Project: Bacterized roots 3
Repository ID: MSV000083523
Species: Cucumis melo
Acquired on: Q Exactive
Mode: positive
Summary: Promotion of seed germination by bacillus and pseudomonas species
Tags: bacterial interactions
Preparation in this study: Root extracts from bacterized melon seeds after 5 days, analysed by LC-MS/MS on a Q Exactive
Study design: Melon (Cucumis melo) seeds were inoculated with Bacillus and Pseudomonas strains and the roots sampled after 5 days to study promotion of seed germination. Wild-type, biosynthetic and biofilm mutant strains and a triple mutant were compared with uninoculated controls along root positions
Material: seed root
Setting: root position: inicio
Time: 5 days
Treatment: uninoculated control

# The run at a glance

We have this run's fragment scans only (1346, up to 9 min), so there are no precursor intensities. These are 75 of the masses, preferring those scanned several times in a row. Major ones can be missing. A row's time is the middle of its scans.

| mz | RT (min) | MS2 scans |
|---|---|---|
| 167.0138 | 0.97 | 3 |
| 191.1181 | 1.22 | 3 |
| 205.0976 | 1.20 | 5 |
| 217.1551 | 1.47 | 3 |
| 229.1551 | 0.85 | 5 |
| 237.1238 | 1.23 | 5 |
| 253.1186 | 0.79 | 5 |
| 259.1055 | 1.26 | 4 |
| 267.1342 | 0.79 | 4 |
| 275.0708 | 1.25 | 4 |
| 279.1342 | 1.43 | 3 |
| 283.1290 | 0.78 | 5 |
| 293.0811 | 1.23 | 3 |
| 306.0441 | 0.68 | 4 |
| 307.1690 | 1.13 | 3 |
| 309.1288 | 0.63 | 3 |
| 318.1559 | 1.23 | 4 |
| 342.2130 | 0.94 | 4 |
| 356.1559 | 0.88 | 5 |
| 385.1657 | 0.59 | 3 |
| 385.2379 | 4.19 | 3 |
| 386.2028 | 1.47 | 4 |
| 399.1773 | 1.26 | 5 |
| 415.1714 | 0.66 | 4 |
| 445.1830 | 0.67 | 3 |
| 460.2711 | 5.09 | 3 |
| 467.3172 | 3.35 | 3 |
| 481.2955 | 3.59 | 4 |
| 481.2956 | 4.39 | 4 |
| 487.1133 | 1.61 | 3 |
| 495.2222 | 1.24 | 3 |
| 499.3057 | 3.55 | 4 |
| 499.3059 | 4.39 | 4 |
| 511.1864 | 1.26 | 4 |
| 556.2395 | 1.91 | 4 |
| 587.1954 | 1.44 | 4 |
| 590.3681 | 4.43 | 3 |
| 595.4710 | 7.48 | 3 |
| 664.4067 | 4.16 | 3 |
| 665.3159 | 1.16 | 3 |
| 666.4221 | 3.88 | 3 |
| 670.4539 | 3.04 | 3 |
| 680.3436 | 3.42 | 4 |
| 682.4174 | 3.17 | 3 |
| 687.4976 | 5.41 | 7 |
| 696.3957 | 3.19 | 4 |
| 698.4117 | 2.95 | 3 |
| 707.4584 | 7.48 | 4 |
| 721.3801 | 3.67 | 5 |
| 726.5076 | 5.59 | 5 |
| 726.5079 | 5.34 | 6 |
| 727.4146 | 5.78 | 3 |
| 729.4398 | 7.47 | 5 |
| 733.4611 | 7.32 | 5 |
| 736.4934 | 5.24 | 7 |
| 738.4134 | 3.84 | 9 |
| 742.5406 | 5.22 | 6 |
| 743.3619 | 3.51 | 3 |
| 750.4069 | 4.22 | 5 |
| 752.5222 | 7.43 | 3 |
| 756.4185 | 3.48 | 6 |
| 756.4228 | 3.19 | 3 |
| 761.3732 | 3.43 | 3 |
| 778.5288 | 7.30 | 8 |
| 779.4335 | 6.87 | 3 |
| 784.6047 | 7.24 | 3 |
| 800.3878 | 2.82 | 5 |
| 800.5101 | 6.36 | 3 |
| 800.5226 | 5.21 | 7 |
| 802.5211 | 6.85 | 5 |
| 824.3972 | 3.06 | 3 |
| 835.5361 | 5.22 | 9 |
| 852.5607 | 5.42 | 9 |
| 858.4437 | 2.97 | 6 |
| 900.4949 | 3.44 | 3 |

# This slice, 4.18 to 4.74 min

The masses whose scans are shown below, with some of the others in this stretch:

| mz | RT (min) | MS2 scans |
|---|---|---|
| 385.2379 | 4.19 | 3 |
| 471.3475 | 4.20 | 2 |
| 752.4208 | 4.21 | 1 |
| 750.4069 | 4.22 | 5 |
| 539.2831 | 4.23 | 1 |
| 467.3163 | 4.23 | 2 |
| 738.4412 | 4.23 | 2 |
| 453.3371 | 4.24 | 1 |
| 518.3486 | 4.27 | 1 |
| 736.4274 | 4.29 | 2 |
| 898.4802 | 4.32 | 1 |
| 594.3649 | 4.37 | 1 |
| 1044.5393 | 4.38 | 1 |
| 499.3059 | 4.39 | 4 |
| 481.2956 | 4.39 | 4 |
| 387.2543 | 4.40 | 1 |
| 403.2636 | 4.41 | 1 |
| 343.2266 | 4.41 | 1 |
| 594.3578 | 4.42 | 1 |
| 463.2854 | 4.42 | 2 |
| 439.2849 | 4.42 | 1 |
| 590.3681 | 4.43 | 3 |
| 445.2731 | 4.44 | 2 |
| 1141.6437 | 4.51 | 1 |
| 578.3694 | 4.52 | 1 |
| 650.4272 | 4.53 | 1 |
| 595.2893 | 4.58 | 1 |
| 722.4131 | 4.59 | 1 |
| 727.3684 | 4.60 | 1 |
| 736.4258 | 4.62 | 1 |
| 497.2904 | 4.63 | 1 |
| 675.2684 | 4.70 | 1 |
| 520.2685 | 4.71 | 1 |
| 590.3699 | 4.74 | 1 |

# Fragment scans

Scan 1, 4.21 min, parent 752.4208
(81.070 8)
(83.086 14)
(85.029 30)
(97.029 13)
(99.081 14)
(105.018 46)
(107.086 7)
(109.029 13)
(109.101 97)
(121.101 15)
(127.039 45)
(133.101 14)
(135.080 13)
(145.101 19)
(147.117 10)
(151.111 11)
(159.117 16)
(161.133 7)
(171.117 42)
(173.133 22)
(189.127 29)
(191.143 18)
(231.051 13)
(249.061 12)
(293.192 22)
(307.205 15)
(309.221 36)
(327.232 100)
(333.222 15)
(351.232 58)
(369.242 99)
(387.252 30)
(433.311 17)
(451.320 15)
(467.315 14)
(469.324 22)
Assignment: Composition C39H62NO13+; not identified further. Confidence 0.96.
Fragment ions:
m/z 81.070 C6H9+
m/z 83.086 C6H11+
m/z 85.029 C4H5O2+
m/z 97.029 C5H5O2+
m/z 99.081 C6H11O+
m/z 105.018 C3H5O4+
m/z 107.086 C8H11+
m/z 109.029 C6H5O2+
m/z 109.101 C8H13+
m/z 127.039 C6H7O3+
m/z 133.101 C10H13+
m/z 135.080 C9H11O+
m/z 145.101 C11H13+
m/z 147.117 C11H15+
m/z 151.111 C10H15O+
m/z 159.117 C12H15+
m/z 161.133 C12H17+
m/z 171.117 C13H15+
m/z 173.133 C13H17+
m/z 189.127 C13H17O+
m/z 191.143 C13H19O+
m/z 231.051 C9H11O7+
m/z 249.061 C9H13O8+
m/z 307.205 C22H27O+
m/z 309.221 C22H29O+
m/z 327.232 C22H31O2+
m/z 333.222 C24H29O+
m/z 351.232 C24H31O2+
m/z 369.242 C24H33O3+
m/z 387.252 C24H35O4+
m/z 433.311 C30H41O2+
m/z 451.320 C30H43O3+
m/z 467.315 C30H43O4+

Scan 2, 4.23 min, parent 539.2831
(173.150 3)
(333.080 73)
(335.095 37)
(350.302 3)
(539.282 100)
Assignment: Composition C26H44NaO10+; not identified further. Confidence 0.95. Class: Prenol lipids.
Fragment ions:
m/z 333.080 C11H18NaO10+
m/z 335.095 C11H20NaO10+
m/z 539.282 C26H44NaO10+ precursor

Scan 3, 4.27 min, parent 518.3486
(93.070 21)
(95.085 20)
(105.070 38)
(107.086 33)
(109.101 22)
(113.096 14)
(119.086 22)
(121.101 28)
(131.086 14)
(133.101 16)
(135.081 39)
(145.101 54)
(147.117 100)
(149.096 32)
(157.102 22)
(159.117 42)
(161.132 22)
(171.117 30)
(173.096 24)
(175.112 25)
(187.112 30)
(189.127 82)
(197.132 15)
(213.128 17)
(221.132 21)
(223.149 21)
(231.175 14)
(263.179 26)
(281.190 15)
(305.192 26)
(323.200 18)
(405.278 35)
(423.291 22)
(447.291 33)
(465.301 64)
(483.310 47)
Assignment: Composition C30H48NO6+; not identified further. Confidence 0.99.
Fragment ions:
m/z 93.070 C7H9+
m/z 95.085 C7H11+
m/z 105.070 C8H9+
m/z 107.086 C8H11+
m/z 109.101 C8H13+
m/z 113.096 C7H13O+
m/z 119.086 C9H11+
m/z 131.086 C10H11+
m/z 133.101 C10H13+
m/z 135.081 C9H11O+
m/z 145.101 C11H13+
m/z 147.117 C11H15+
m/z 149.096 C10H13O+
m/z 157.102 C12H13+
m/z 159.117 C12H15+
m/z 161.132 C12H17+
m/z 171.117 C13H15+
m/z 173.096 C12H13O+
m/z 175.112 C12H15O+
m/z 187.112 C13H15O+
m/z 189.127 C13H17O+
m/z 197.132 C15H17+
m/z 213.128 C15H17O+
m/z 221.132 C17H17+
m/z 223.149 C17H19+
m/z 231.175 C16H23O+
m/z 263.179 C20H23+
m/z 281.190 C20H25O+
m/z 405.278 C28H37O2+
m/z 423.291 C28H39O3+
m/z 447.291 C30H39O3+
m/z 465.301 C30H41O4+ (loss of 2 H2O + NH3)
m/z 483.310 C30H43O5+ (loss of H2O + NH3)

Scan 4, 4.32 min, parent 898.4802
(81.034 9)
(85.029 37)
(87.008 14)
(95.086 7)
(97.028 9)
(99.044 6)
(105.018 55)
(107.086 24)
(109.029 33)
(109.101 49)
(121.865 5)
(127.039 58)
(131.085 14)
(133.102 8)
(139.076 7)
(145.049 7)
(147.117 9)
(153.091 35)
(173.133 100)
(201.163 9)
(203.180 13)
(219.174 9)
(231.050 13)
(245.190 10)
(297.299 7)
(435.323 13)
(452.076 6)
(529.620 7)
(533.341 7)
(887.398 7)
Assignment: Likely formula C45H68O17 ([M+NH4]+, ion C45H72NO17+). Confidence 0.98.
Fragment ions:
m/z 81.034 C5H5O+
m/z 85.029 C4H5O2+
m/z 87.008 C3H3O3+
m/z 95.086 C7H11+
m/z 97.028 C5H5O2+
m/z 99.044 C5H7O2+
m/z 105.018 C3H5O4+
m/z 107.086 C8H11+
m/z 109.029 C6H5O2+
m/z 109.101 C8H13+
m/z 127.039 C6H7O3+
m/z 131.085 C10H11+
m/z 133.102 C10H13+
m/z 139.076 C8H11O2+
m/z 145.049 C6H9O4+
m/z 147.117 C11H15+
m/z 153.091 C9H13O2+
m/z 173.133 C13H17+
m/z 201.163 C15H21+
m/z 203.180 C15H23+
m/z 219.174 C15H23O+
m/z 231.050 C9H11O7+
m/z 245.190 C17H25O+
m/z 452.076 C26H14NO7+

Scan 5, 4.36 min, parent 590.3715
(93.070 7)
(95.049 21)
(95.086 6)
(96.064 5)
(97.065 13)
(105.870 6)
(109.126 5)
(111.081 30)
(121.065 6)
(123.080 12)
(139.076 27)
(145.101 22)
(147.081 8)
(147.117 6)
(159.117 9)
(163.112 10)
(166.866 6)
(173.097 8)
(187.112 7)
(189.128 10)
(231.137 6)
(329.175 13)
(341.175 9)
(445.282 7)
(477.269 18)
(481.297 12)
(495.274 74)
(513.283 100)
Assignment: [M+NH4]+ of C33H48O8; best candidate, uncertain: CCC(=O)OC(C)(C)C=CC(=O)C(C)(O)C1C(O)CC2(C)C3CC=C4C(CC(O)C(=O)C4(C)C)C3(C)C(=O)CC12C. Confidence 0.52. Class: Steroids and steroid derivatives. This scan alone may not settle the call.
Candidates for C33H48O8 [M+NH4]+, with the chance of each:
CCC(=O)OC(C)(C)C=CC(=O)C(C)(O)C1C(O)CC2(C)C3CC=C4C(CC(O)C(=O)C4(C)C)C3(C)C(=O)CC12C (52%)
not listed (48%)
Fragment ions:
m/z 93.070 C7H9+
m/z 95.049 C6H7O+
m/z 95.086 C7H11+
m/z 97.065 C6H9O+
m/z 111.081 C7H11O+
m/z 121.065 C8H9O+
m/z 123.080 C8H11O+
m/z 139.076 C8H11O2+
m/z 145.101 C11H13+
m/z 147.081 C10H11O+
m/z 147.117 C11H15+
m/z 159.117 C12H15+
m/z 163.112 C11H15O+
m/z 173.097 C12H13O+
m/z 187.112 C13H15O+
m/z 189.128 C13H17O+
m/z 329.175 C20H25O4+
m/z 341.175 C21H25O4+
m/z 481.297 C30H41O5+
m/z 495.274 C30H39O6+
m/z 513.283 C30H41O7+

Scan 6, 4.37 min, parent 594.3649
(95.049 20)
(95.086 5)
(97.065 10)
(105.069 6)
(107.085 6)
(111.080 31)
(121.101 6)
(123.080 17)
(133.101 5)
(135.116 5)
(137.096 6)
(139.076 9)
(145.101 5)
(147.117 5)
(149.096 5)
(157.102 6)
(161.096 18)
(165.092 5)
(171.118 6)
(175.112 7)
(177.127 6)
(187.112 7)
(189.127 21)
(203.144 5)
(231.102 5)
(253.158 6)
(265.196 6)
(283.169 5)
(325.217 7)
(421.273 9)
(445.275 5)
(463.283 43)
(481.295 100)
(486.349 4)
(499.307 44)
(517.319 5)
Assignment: Likely formula C32H48O9 ([M+NH4]+, ion C32H52NO9+). Confidence 0.97.
Candidates for C32H48O9 [M+NH4]+, with the chance of each:
CC(=O)OC(C)(C)C=CC(=O)C(C)(O)C1C(O)CC2(C)C3C(O)C=C4C(CC(O)C(O)C4(C)C)C3(C)C(=O)CC12C (41%)
CC(=O)OC1C(O)C(C(C)(O)C(=O)C=CC(C)(C)O)C2(C)CC(=O)C3(C)C4CC(O)C(O)C(C)(C)C4=CCC3C12C (4%)
not listed (55%)
Fragment ions:
m/z 95.049 C6H7O+
m/z 95.086 C7H11+
m/z 97.065 C6H9O+
m/z 105.069 C8H9+
m/z 107.085 C8H11+
m/z 111.080 C7H11O+
m/z 123.080 C8H11O+
m/z 133.101 C10H13+
m/z 135.116 C10H15+
m/z 137.096 C9H13O+
m/z 139.076 C8H11O2+
m/z 145.101 C11H13+
m/z 147.117 C11H15+
m/z 149.096 C10H13O+
m/z 157.102 C12H13+
m/z 161.096 C11H13O+
m/z 165.092 C10H13O2+
m/z 171.118 C13H15+
m/z 175.112 C12H15O+
m/z 177.127 C12H17O+
m/z 187.112 C13H15O+
m/z 189.127 C13H17O+
m/z 203.144 C14H19O+
m/z 231.102 C14H15O3+
m/z 253.158 C18H21O+
m/z 265.196 C20H25+
m/z 283.169 C19H23O2+
m/z 325.217 C22H29O2+
m/z 445.275 C30H37O3+
m/z 463.283 C30H39O4+
m/z 481.295 C30H41O5+
m/z 499.307 C30H43O6+
m/z 517.319 C30H45O7+ (loss of C2H7NO2)

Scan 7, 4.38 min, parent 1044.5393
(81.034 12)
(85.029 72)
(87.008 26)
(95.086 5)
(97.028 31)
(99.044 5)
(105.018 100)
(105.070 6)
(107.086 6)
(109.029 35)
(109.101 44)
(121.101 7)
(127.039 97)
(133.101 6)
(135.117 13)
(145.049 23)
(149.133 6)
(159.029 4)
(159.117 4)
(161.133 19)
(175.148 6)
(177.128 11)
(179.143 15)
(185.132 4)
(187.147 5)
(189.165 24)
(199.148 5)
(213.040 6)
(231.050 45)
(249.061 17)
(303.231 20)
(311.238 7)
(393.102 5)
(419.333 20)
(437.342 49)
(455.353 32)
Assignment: Likely formula C51H78O21 ([M+NH4]+, ion C51H82NO21+). Confidence 0.94.
Fragment ions:
m/z 81.034 C5H5O+
m/z 85.029 C4H5O2+
m/z 87.008 C3H3O3+
m/z 95.086 C7H11+
m/z 97.028 C5H5O2+
m/z 99.044 C5H7O2+
m/z 105.018 C3H5O4+
m/z 105.070 C8H9+
m/z 107.086 C8H11+
m/z 109.029 C6H5O2+
m/z 109.101 C8H13+
m/z 127.039 C6H7O3+
m/z 133.101 C10H13+
m/z 135.117 C10H15+
m/z 145.049 C6H9O4+
m/z 149.133 C11H17+
m/z 159.029 C6H7O5+
m/z 159.117 C12H15+
m/z 161.133 C12H17+
m/z 175.148 C13H19+
m/z 177.128 C12H17O+
m/z 179.143 C12H19O+
m/z 185.132 C14H17+
m/z 189.165 C14H21+
m/z 199.148 C15H19+
m/z 213.040 C9H9O6+
m/z 231.050 C9H11O7+
m/z 249.061 C9H13O8+
m/z 311.238 C22H31O+
m/z 393.102 C15H21O12+
m/z 419.333 C30H43O+
m/z 437.342 C30H45O2+
m/z 455.353 C30H47O3+

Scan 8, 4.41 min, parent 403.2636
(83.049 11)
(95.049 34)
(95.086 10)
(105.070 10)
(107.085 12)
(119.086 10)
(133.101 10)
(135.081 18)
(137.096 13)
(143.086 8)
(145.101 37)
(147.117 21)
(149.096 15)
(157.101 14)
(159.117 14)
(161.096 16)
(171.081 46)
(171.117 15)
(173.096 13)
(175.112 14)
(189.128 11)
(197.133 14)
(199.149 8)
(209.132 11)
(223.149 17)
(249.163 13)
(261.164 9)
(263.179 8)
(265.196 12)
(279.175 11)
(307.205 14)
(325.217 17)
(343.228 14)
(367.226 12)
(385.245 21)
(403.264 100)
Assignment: Composition C28H35O2+; not identified further. This ion alone may not settle the call. Confidence 0.94.
Fragment ions:
m/z 83.049 C5H7O+
m/z 95.049 C6H7O+
m/z 95.086 C7H11+
m/z 105.070 C8H9+
m/z 107.085 C8H11+
m/z 119.086 C9H11+
m/z 133.101 C10H13+
m/z 135.081 C9H11O+
m/z 137.096 C9H13O+
m/z 143.086 C11H11+
m/z 145.101 C11H13+
m/z 147.117 C11H15+
m/z 149.096 C10H13O+
m/z 157.101 C12H13+
m/z 159.117 C12H15+
m/z 161.096 C11H13O+
m/z 171.081 C12H11O+
m/z 171.117 C13H15+
m/z 173.096 C12H13O+
m/z 175.112 C12H15O+
m/z 189.128 C13H17O+
m/z 197.133 C15H17+
m/z 199.149 C15H19+
m/z 209.132 C16H17+
m/z 223.149 C17H19+
m/z 249.163 C19H21+
m/z 261.164 C20H21+
m/z 263.179 C20H23+
m/z 265.196 C20H25+
m/z 279.175 C20H23O+
m/z 307.205 C22H27O+ (loss of C6H8O)
m/z 325.217 C22H29O2+ (loss of C6H6)
m/z 403.264 C28H35O2+ precursor

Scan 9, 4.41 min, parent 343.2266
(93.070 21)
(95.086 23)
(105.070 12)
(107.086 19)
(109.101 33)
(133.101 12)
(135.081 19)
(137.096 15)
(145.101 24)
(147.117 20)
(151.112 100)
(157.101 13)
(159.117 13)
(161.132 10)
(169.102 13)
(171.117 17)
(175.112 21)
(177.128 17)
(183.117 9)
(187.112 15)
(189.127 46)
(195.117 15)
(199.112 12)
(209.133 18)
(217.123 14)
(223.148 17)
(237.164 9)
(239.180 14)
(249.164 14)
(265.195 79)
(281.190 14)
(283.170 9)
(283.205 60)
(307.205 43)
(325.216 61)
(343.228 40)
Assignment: Composition C22H31O3+; not identified further. Confidence 1.00.
Fragment ions:
m/z 93.070 C7H9+
m/z 95.086 C7H11+
m/z 105.070 C8H9+
m/z 107.086 C8H11+
m/z 109.101 C8H13+
m/z 133.101 C10H13+
m/z 135.081 C9H11O+
m/z 137.096 C9H13O+
m/z 145.101 C11H13+
m/z 147.117 C11H15+
m/z 151.112 C10H15O+
m/z 157.101 C12H13+
m/z 159.117 C12H15+
m/z 161.132 C12H17+
m/z 169.102 C13H13+
m/z 171.117 C13H15+
m/z 175.112 C12H15O+
m/z 177.128 C12H17O+
m/z 183.117 C14H15+
m/z 187.112 C13H15O+
m/z 189.127 C13H17O+
m/z 195.117 C15H15+
m/z 199.112 C14H15O+
m/z 209.133 C16H17+
m/z 217.123 C14H17O2+
m/z 223.148 C17H19+
m/z 237.164 C18H21+
m/z 239.180 C18H23+
m/z 249.164 C19H21+
m/z 265.195 C20H25+ (loss of C2H6O3)
m/z 281.190 C20H25O+ (loss of C2H6O2)
m/z 283.170 C19H23O2+ (loss of C3H8O)
m/z 283.205 C20H27O+ (loss of C2H4O2)
m/z 307.205 C22H27O+ (loss of 2 H2O)
m/z 325.216 C22H29O2+ (loss of H2O)
m/z 343.228 C22H31O3+ precursor

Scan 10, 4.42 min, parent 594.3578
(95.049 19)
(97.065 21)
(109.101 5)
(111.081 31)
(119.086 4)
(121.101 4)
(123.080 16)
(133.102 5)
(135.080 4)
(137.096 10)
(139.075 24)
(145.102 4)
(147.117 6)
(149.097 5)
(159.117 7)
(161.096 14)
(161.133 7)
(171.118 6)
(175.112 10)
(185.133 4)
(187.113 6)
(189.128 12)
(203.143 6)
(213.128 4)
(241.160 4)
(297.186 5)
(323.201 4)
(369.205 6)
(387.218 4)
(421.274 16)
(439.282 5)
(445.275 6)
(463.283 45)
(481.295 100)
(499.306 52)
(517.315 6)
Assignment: Ranked ion formulas (unconfirmed): C31H52N3O6S+ 0.49. By mass alone: 171.118 C13H15+, 161.133 C12H17+, 159.117 C12H15+, 147.117 C11H15+, 137.096 C9H13O+, 133.102 C10H13+, 123.080 C8H11O+, 111.081 C7H11O+, 97.065 C6H9O+, 95.049 C6H7O+.

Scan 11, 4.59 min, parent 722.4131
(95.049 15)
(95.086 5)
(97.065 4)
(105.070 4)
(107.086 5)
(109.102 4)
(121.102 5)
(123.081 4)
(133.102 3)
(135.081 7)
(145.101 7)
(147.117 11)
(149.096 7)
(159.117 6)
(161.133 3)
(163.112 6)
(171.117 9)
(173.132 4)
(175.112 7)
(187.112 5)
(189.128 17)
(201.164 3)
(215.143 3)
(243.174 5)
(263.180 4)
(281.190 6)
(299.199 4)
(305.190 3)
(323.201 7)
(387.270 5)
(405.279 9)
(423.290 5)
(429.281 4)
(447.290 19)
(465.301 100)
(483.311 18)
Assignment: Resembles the [M+NH4]+ spectrum of Cucurbitacin B 2-O-beta-D-glucoside (CC(=O)OC(C)(C)C=CC(=O)C(C)(O)C1C(O)CC2(C)C3CC=C4C(CC(OC5OC(CO)C(O)C(O)C5O)C(=O)C4(C)C)C3(C)C(=O)CC12C, m/z 738.4059); the precursor differs by -O. Ion C38H60NO12+, neutral C38H56O12. Treat the relationship as a lead only.
Fragment ions:
m/z 95.049 C6H7O+
m/z 95.086 C7H11+
m/z 97.065 C6H9O+
m/z 105.070 C8H9+
m/z 107.086 C8H11+
m/z 109.102 C8H13+
m/z 123.081 C8H11O+
m/z 133.102 C10H13+
m/z 135.081 C9H11O+
m/z 145.101 C11H13+
m/z 147.117 C11H15+
m/z 149.096 C10H13O+
m/z 159.117 C12H15+
m/z 161.133 C12H17+
m/z 171.117 C13H15+
m/z 173.132 C13H17+
m/z 175.112 C12H15O+
m/z 187.112 C13H15O+
m/z 189.128 C13H17O+
m/z 405.279 C28H37O2+
m/z 465.301 C30H41O4+
m/z 483.311 C30H43O5+

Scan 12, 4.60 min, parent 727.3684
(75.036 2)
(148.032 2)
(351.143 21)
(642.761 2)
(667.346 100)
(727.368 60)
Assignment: Elutes with scan 11, and the two masses fit one molecule, C38H56O12, as [M+NH4]+ there and [M+Na]+ here. That would make the ion C38H56NaO12+.
Candidates for C38H56O12 [M+Na]+, with the chance of each:
CC(=O)OC1CC23CC24CCC(OC2OC(CO)C(O)C(O)C2O)C(C)(C)C4CC=C3C2(C)CC3(O)OC(C(=O)C4OC4(C)C)C(C)C3C12C (17%)
CC(=O)OC1CC23CC24CCC(OC2OC(C(O)CO)C(O)C2O)C(C)(C)C4CC=C3C2(C)C1(C)CC1C(C)C(C(=O)C3OC3(C)C)OC12O (3%)
not listed (80%)
Fragment ions:
m/z 351.143 C16H24NaO7+
m/z 667.346 C36H52NaO10+ (loss of C2H4O2)
m/z 727.368 C38H56NaO12+ precursor

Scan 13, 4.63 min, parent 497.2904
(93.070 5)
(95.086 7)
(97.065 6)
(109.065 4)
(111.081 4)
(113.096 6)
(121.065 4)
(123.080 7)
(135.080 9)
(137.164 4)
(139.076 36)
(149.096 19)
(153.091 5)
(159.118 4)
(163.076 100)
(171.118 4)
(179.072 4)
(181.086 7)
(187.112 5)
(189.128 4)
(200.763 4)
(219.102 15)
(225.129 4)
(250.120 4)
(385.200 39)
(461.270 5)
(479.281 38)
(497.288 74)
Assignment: Composition C30H41O6+; not identified further. Confidence 1.00. Class: Steroids and steroid derivatives. Possibly formed in the source.
Fragment ions:
m/z 93.070 C7H9+
m/z 95.086 C7H11+
m/z 97.065 C6H9O+
m/z 109.065 C7H9O+
m/z 113.096 C7H13O+
m/z 121.065 C8H9O+
m/z 123.080 C8H11O+
m/z 135.080 C9H11O+
m/z 139.076 C8H11O2+
m/z 149.096 C10H13O+
m/z 153.091 C9H13O2+
m/z 163.076 C10H11O2+
m/z 171.118 C13H15+
m/z 181.086 C10H13O3+
m/z 187.112 C13H15O+
m/z 219.102 C13H15O3+
m/z 385.200 C23H29O5+
m/z 461.270 C30H37O4+ (loss of 2 H2O)
m/z 479.281 C30H39O5+ (loss of H2O)
m/z 497.288 C30H41O6+ precursor

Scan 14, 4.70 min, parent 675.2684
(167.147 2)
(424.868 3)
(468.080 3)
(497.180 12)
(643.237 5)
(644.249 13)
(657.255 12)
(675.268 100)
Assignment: Ranked ion formulas (unconfirmed): C34H43O14+ 0.58. The first would be C34H42O14 as [M+H]+. If C34H43O14+: fragment formulas: 657.255 C34H41O13+, 643.237 C33H39O13+, 497.180 C27H29O9+.

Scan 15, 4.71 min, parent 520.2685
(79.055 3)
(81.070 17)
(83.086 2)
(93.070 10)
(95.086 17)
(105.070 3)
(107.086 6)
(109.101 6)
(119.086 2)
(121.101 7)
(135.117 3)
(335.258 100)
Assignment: Composition C24H43NO9P+; not identified further. Confidence 0.99.
Fragment ions:
m/z 81.070 C6H9+
m/z 93.070 C7H9+
m/z 95.086 C7H11+
m/z 107.086 C8H11+
m/z 109.101 C8H13+
m/z 335.258 C21H35O3+

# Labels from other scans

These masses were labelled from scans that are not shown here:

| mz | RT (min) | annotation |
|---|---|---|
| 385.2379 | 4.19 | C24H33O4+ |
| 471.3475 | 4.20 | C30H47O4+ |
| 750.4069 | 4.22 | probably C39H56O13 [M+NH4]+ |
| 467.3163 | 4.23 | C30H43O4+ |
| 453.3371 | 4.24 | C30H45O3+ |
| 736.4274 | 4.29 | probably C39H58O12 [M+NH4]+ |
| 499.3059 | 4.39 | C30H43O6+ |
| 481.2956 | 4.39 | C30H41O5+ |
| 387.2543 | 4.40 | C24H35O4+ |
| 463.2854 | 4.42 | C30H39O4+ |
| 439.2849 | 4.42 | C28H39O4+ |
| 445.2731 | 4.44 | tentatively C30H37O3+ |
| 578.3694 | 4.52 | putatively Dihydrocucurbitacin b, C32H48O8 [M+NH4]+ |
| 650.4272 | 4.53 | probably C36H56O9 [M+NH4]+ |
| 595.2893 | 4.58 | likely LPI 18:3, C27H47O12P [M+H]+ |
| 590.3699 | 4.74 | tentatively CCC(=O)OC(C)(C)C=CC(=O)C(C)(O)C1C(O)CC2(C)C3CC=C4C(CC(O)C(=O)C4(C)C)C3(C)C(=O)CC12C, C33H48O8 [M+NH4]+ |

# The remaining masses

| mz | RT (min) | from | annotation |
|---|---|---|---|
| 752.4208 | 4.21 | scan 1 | C39H62NO13+ |
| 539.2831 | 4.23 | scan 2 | C26H44NaO10+ |
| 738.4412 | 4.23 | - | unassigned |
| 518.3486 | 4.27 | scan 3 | C30H48NO6+ |
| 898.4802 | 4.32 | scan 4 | probably C45H68O17 [M+NH4]+ |
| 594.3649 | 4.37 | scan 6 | probably C32H48O9 [M+NH4]+ |
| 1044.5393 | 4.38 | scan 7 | probably C51H78O21 [M+NH4]+ |
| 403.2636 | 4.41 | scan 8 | probably C28H35O2+ |
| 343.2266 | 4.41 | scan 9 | C22H31O3+ |
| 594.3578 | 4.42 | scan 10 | unassigned |
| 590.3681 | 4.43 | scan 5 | tentatively CCC(=O)OC(C)(C)C=CC(=O)C(C)(O)C1C(O)CC2(C)C3CC=C4C(CC(O)C(=O)C4(C)C)C3(C)C(=O)CC12C, C33H48O8 [M+NH4]+ |
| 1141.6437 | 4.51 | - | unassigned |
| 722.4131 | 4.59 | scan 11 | probably C38H56O12 [M+NH4]+ |
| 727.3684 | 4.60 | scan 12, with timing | probably [M+Na]+ of the molecule that gives 722.4131 (C38H56O12) |
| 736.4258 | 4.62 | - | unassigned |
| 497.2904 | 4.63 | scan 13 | C30H41O6+ |
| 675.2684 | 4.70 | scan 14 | unassigned |
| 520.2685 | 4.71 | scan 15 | C24H43NO9P+ |

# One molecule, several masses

- At 4.59 min, 2 masses probably come from one molecule, C38H56O12: 722.4131 [M+NH4]+ and 727.3684 [M+Na]+.